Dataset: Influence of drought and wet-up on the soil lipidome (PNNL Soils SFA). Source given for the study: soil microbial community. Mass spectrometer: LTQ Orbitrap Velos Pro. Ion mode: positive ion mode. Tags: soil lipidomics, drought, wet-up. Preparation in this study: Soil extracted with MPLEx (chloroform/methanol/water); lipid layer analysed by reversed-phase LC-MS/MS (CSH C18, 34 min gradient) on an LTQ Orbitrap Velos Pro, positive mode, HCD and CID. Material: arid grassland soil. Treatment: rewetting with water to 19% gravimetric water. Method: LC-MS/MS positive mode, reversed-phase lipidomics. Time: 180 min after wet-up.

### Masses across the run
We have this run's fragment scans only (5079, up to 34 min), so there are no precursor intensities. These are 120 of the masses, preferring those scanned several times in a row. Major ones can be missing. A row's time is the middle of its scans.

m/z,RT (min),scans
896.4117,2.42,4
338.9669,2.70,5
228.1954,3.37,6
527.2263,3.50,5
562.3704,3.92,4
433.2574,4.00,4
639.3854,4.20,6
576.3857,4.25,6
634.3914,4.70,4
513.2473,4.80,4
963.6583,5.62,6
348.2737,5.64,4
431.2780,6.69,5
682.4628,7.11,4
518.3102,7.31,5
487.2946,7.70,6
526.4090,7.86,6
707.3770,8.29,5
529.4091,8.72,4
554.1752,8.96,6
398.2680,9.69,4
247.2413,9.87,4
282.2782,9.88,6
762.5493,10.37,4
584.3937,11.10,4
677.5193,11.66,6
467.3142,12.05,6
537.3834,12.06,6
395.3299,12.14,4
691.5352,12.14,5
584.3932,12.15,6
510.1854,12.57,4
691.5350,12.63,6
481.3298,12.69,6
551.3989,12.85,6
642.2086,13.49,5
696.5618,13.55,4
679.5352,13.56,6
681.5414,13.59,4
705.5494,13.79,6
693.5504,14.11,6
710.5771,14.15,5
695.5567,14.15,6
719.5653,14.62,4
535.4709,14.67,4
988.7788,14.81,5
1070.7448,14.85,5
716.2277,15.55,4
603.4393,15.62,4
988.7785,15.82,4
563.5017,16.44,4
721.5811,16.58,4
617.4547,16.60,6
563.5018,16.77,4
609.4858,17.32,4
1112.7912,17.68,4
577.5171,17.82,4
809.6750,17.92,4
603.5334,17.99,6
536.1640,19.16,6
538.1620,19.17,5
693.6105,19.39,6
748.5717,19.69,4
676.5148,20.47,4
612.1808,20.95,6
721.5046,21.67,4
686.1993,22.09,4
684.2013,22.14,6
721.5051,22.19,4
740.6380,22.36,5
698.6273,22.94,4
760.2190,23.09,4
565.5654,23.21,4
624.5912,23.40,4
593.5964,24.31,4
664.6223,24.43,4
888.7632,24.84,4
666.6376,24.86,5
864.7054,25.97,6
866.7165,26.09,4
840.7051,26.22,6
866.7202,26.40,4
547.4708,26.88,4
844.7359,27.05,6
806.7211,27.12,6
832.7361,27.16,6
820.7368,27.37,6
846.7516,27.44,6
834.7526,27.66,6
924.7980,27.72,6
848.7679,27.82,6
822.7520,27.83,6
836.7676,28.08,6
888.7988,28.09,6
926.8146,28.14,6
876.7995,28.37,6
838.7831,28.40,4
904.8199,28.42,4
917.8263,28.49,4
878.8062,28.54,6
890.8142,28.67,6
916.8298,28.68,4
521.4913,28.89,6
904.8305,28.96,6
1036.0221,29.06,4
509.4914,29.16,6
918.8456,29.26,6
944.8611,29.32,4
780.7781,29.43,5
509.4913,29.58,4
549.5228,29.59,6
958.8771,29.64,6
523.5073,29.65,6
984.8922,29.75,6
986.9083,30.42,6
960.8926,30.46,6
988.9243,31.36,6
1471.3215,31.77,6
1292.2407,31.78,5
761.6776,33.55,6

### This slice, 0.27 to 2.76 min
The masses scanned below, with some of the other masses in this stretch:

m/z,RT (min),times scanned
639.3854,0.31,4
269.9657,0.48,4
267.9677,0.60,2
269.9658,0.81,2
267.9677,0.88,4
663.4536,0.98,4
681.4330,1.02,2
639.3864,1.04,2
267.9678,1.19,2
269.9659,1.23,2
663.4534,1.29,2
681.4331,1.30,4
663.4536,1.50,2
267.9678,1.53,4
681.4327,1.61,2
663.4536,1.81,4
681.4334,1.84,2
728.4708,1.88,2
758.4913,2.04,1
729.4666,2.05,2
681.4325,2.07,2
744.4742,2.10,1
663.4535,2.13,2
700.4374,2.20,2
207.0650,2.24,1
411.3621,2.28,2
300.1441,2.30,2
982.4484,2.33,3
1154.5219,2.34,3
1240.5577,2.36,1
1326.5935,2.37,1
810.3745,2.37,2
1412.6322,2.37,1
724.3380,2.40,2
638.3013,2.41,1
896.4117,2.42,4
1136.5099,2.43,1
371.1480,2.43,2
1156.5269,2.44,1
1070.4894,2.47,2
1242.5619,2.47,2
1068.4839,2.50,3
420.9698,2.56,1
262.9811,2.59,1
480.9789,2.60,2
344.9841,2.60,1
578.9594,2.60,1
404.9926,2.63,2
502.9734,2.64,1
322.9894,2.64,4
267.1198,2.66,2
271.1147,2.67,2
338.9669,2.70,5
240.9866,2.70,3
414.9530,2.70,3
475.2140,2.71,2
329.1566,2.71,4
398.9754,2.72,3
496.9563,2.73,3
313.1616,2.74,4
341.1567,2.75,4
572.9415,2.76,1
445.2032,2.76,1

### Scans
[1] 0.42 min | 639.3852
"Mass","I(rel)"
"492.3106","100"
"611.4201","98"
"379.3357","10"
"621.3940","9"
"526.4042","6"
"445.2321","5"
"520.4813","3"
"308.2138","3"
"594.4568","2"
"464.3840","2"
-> Best ion formula, uncertain: C34H51N6O6+. A better scan would help confirm this. Estimated probability 0.81.
Assigned peaks:
445.2321: C24H33N2O6+
379.3357: C28H43+

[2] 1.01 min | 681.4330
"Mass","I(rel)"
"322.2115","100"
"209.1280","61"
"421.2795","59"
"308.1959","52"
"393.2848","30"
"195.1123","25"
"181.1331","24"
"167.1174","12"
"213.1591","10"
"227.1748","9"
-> Best ion formula, uncertain: C37H57N6O6+. Estimated probability 0.61.
Assigned peaks:
421.2795: C22H37N4O4+
393.2848: C21H37N4O3+
322.2115: C17H28N3O3+
308.1959: C16H26N3O3+
227.1748: C12H23N2O2+
213.1591: C11H21N2O2+
209.1280: C11H17N2O2+
195.1123: C10H15N2O2+
181.1331: C10H17N2O+
167.1174: C9H15N2O+

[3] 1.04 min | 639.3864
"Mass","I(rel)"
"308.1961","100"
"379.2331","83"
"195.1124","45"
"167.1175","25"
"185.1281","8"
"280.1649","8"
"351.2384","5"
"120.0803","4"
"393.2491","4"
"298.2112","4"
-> Best ion formula, uncertain: C34H51N6O6+. Estimated probability 0.82.
Assigned peaks:
393.2491: C20H33N4O4+
379.2331: C19H31N4O4+
351.2384: C18H31N4O3+
308.1961: C16H26N3O3+
280.1649: C14H22N3O3+
195.1124: C10H15N2O2+
185.1281: C9H17N2O2+
167.1175: C9H15N2O+
120.0803: C8H10N+

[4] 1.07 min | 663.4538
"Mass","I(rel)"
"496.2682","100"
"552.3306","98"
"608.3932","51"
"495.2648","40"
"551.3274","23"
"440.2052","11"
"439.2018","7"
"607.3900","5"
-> Composition C42H64O4P+; not identified further. Some main peaks are unassigned, so the spectrum may be mixed.

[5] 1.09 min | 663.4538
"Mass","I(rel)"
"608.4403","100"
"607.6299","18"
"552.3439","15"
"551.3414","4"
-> Composition C42H64O4P+; not identified further. A better scan would help confirm this.

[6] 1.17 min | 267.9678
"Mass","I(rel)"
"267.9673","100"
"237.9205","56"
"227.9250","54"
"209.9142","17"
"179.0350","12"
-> Likely inorganic or metal-containing ion. Estimated probability 0.80.

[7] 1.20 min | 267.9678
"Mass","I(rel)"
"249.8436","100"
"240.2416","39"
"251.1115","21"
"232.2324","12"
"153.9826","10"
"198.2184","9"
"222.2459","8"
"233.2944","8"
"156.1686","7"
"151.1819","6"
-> Likely inorganic or metal-containing ion. A better scan would help confirm this. Estimated probability 0.78.

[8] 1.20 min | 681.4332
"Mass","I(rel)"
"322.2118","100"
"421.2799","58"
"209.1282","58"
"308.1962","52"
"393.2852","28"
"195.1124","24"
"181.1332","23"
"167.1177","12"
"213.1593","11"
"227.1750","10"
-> Best ion formula, uncertain: C37H57N6O6+. Estimated probability 0.61.
Assigned peaks:
421.2799: C22H37N4O4+
393.2852: C21H37N4O3+
322.2118: C17H28N3O3+
308.1962: C16H26N3O3+
227.1750: C12H23N2O2+
213.1593: C11H21N2O2+
209.1282: C11H17N2O2+
195.1124: C10H15N2O2+
181.1332: C10H17N2O+
167.1177: C9H15N2O+

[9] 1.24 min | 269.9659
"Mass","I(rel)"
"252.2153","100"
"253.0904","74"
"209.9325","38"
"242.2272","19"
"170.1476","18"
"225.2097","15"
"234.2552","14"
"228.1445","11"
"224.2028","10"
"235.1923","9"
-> Likely inorganic or metal-containing ion. A better scan would help confirm this. Estimated probability 0.78.

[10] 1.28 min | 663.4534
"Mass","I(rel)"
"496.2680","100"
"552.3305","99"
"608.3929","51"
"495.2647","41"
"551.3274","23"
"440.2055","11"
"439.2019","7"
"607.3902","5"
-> Composition C42H64O4P+; not identified further. Some main peaks are unassigned, so the spectrum may be mixed.

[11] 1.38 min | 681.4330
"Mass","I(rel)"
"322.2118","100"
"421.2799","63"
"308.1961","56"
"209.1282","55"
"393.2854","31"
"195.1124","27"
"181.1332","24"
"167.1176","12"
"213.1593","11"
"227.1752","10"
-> Best ion formula, uncertain: C37H57N6O6+. Estimated probability 0.61.
Assigned peaks:
421.2799: C22H37N4O4+
393.2854: C21H37N4O3+
322.2118: C17H28N3O3+
308.1961: C16H26N3O3+
227.1752: C12H23N2O2+
213.1593: C11H21N2O2+
209.1282: C11H17N2O2+
195.1124: C10H15N2O2+
181.1332: C10H17N2O+
167.1176: C9H15N2O+

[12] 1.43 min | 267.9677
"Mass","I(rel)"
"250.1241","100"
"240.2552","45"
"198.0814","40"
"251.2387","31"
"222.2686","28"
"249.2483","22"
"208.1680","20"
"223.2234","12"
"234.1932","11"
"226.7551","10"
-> Likely inorganic or metal-containing ion. A better scan would help confirm this. Estimated probability 0.78.

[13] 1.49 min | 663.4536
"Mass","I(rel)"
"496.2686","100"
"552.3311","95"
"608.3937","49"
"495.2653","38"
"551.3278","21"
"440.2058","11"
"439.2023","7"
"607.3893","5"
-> Composition C42H64O4P+; not identified further.

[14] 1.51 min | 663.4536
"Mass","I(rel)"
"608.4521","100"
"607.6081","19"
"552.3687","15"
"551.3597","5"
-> Composition C42H64O4P+; not identified further. A better scan would help confirm this. Some main peaks are unassigned, so the spectrum may be mixed.

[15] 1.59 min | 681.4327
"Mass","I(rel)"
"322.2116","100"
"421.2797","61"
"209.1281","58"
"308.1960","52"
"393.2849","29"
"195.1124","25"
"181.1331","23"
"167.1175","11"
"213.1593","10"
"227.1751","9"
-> Best ion formula, uncertain: C37H57N6O6+. Estimated probability 0.61.
Assigned peaks:
421.2797: C22H37N4O4+
393.2849: C21H37N4O3+
322.2116: C17H28N3O3+
308.1960: C16H26N3O3+
227.1751: C12H23N2O2+
213.1593: C11H21N2O2+
209.1281: C11H17N2O2+
195.1124: C10H15N2O2+
181.1331: C10H17N2O+
167.1175: C9H15N2O+

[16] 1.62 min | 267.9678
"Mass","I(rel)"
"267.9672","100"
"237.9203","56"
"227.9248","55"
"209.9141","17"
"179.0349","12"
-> Likely inorganic or metal-containing ion. Estimated probability 0.80.

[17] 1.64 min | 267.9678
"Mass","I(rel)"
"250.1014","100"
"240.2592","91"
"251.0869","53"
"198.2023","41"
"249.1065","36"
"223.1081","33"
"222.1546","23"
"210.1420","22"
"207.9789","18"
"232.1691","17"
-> Likely inorganic or metal-containing ion. A better scan would help confirm this. Estimated probability 0.78.

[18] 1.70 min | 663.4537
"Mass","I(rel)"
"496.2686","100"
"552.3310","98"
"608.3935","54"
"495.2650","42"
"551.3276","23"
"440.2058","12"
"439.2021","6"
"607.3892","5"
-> Composition C42H64O4P+; not identified further.

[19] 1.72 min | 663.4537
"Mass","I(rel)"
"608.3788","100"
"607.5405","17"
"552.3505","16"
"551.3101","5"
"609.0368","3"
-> Composition C42H64O4P+; not identified further. A better scan would help confirm this. Some main peaks are unassigned, so the spectrum may be mixed.

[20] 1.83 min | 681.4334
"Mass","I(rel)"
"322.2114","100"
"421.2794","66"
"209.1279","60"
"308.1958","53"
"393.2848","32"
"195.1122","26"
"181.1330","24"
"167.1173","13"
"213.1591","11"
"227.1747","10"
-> Best ion formula, uncertain: C37H57N6O6+. Estimated probability 0.61.
Assigned peaks:
421.2794: C22H37N4O4+
393.2848: C21H37N4O3+
322.2114: C17H28N3O3+
308.1958: C16H26N3O3+
227.1747: C12H23N2O2+
213.1591: C11H21N2O2+
209.1279: C11H17N2O2+
195.1122: C10H15N2O2+
181.1330: C10H17N2O+
167.1173: C9H15N2O+

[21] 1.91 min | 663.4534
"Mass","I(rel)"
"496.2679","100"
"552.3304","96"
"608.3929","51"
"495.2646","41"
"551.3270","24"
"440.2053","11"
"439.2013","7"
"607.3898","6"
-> Composition C42H64O4P+; not identified further. Some main peaks are unassigned, so the spectrum may be mixed.

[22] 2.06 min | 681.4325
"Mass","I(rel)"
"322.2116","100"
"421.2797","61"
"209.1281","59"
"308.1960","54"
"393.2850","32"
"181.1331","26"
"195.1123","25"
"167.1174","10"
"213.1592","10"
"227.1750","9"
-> Best ion formula, uncertain: C37H57N6O6+. Estimated probability 0.61.
Assigned peaks:
421.2797: C22H37N4O4+
393.2850: C21H37N4O3+
322.2116: C17H28N3O3+
308.1960: C16H26N3O3+
227.1750: C12H23N2O2+
213.1592: C11H21N2O2+
209.1281: C11H17N2O2+
195.1123: C10H15N2O2+
181.1331: C10H17N2O+
167.1174: C9H15N2O+

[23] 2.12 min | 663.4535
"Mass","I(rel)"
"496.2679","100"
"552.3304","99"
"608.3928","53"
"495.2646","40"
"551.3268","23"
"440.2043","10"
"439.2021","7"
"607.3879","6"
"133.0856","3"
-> Composition C42H64O4P+; not identified further. Some main peaks are unassigned, so the spectrum may be mixed.

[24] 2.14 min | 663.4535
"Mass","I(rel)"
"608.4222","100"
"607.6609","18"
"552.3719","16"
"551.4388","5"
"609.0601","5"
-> Composition C42H64O4P+; not identified further. A better scan would help confirm this.

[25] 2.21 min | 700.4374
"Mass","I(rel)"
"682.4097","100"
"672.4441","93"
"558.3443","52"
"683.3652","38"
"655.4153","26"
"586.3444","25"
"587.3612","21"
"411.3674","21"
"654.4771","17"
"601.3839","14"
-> Losses from the precursor: CO to 672.4441, CH3NO to 655.4153. No formula scored well. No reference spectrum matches.

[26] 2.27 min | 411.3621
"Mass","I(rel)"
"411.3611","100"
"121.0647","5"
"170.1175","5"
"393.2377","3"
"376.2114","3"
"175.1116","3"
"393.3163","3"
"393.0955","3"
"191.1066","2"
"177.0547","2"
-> Low-mass fragments fit 170.1175 C9H16NO2+, 121.0647 C8H9O+. No formula scored well. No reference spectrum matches.

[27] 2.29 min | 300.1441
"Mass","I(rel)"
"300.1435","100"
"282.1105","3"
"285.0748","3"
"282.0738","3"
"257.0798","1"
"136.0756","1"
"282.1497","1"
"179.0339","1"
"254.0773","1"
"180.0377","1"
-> Low-mass fragments fit 136.0756 C8H10NO+. No formula scored well. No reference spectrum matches.

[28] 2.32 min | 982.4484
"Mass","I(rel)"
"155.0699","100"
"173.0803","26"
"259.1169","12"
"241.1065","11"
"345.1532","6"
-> C44H72NO23+; most likely C44H68O23 as [M+NH4]+. No structure assigned. Estimated probability 0.87.
Chance of each structure for C44H68O23 [M+NH4]+:
CC(O)CC(=O)OC(C)CC(=O)OC(C)CC(=O)OC(C)CC(=O)OC(C)CC(=O)OC(C)CC(=O)OC(C)CC(=O)OC(C)CC(=O)OC(C)CC(=O)OC(C)CC(=O)OC(C)CC(=O)O (in silico) (0.20)
other (0.80)
Assigned peaks:
345.1532: C16H25O8+
259.1169: C12H19O6+
241.1065: C12H17O5+
173.0803: C8H13O4+
155.0699: C8H11O3+

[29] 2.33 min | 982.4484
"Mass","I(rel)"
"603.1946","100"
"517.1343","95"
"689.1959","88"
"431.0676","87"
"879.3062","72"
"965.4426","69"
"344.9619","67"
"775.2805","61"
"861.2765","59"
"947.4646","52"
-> Best ion formula, uncertain: C44H72NO23+. A better scan would help confirm this.

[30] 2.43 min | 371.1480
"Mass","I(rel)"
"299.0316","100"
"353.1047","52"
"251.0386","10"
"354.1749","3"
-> Composition C21H23O6+; not identified further. A better scan would help confirm this. Some main peaks are unassigned, so the spectrum may be mixed.

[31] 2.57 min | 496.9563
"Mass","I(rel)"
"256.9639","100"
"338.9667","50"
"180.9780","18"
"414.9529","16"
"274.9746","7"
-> Likely inorganic or metal-containing ion. Estimated probability 0.80.

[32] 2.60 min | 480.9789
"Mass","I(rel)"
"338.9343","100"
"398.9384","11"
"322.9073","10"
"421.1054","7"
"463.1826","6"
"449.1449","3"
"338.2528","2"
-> Likely inorganic or metal-containing ion. A better scan would help confirm this. Estimated probability 0.78.

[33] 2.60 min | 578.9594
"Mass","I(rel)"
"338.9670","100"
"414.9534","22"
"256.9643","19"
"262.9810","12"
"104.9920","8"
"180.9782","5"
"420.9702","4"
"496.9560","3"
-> Likely inorganic or metal-containing ion. Estimated probability 0.80.

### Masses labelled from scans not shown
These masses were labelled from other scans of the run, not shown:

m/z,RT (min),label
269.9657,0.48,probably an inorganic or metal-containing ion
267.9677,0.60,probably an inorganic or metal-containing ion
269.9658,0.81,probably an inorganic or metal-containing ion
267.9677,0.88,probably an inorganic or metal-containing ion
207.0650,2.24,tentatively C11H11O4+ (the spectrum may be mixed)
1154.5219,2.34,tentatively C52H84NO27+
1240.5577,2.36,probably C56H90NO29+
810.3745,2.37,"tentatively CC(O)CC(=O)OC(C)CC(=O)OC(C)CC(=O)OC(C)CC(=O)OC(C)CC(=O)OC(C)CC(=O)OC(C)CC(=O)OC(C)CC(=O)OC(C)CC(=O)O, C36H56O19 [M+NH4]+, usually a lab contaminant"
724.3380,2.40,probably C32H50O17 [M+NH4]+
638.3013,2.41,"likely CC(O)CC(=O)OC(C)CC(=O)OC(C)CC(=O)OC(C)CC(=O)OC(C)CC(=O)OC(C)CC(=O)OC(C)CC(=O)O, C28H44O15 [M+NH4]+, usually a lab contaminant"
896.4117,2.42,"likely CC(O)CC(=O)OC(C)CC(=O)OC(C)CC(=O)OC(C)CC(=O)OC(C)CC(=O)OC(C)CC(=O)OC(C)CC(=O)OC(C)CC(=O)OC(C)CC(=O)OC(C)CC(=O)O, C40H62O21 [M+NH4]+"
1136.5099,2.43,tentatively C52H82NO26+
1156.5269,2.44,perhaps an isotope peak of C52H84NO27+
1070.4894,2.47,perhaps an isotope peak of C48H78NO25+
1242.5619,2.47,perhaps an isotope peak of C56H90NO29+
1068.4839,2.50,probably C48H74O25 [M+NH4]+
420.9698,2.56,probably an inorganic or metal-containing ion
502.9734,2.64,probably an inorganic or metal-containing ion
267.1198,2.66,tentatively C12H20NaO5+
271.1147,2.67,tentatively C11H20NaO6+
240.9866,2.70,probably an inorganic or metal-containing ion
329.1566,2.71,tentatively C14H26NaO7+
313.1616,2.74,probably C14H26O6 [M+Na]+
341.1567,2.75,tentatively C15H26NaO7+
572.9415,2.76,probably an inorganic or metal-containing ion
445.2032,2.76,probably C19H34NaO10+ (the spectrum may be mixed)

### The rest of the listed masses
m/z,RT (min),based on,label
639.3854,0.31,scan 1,tentatively C34H51N6O6+
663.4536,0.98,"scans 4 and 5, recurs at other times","probably C42H64O4P+ (the spectrum may be mixed) (perhaps background, or a peak's tail)"
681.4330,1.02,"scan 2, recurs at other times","tentatively C37H57N6O6+ (perhaps background, or a peak's tail)"
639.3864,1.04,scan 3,tentatively C34H51N6O6+
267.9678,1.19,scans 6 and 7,probably an inorganic or metal-containing ion
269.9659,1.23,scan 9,probably an inorganic or metal-containing ion
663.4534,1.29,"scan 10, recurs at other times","probably C42H64O4P+ (the spectrum may be mixed) (perhaps background, or a peak's tail)"
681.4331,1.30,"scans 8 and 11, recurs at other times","tentatively C37H57N6O6+ (perhaps background, or a peak's tail)"
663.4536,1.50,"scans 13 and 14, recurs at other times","probably C42H64O4P+ (perhaps background, or a peak's tail)"
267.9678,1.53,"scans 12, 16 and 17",probably an inorganic or metal-containing ion
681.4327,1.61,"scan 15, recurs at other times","tentatively C37H57N6O6+ (perhaps background, or a peak's tail)"
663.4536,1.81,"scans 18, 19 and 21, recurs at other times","probably C42H64O4P+ (perhaps background, or a peak's tail)"
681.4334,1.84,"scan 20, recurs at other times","tentatively C37H57N6O6+ (perhaps background, or a peak's tail)"
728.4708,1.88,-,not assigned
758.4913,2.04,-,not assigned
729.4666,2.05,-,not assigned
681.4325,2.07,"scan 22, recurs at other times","tentatively C37H57N6O6+ (perhaps background, or a peak's tail)"
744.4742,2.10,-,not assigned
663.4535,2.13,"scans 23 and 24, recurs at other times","probably C42H64O4P+ (the spectrum may be mixed) (perhaps background, or a peak's tail)"
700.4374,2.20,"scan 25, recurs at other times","not assigned (perhaps background, or a peak's tail)"
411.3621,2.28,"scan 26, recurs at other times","not assigned (perhaps background, or a peak's tail)"
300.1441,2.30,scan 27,not assigned
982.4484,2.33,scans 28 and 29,probably C44H68O23 [M+NH4]+
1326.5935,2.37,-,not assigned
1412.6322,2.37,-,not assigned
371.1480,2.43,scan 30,probably C21H23O6+ (the spectrum may be mixed)
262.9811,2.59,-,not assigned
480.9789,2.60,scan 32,probably an inorganic or metal-containing ion
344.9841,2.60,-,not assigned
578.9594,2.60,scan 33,probably an inorganic or metal-containing ion
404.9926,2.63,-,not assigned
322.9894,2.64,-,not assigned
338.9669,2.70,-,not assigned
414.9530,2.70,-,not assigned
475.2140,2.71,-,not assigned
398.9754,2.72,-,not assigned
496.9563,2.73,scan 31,probably an inorganic or metal-containing ion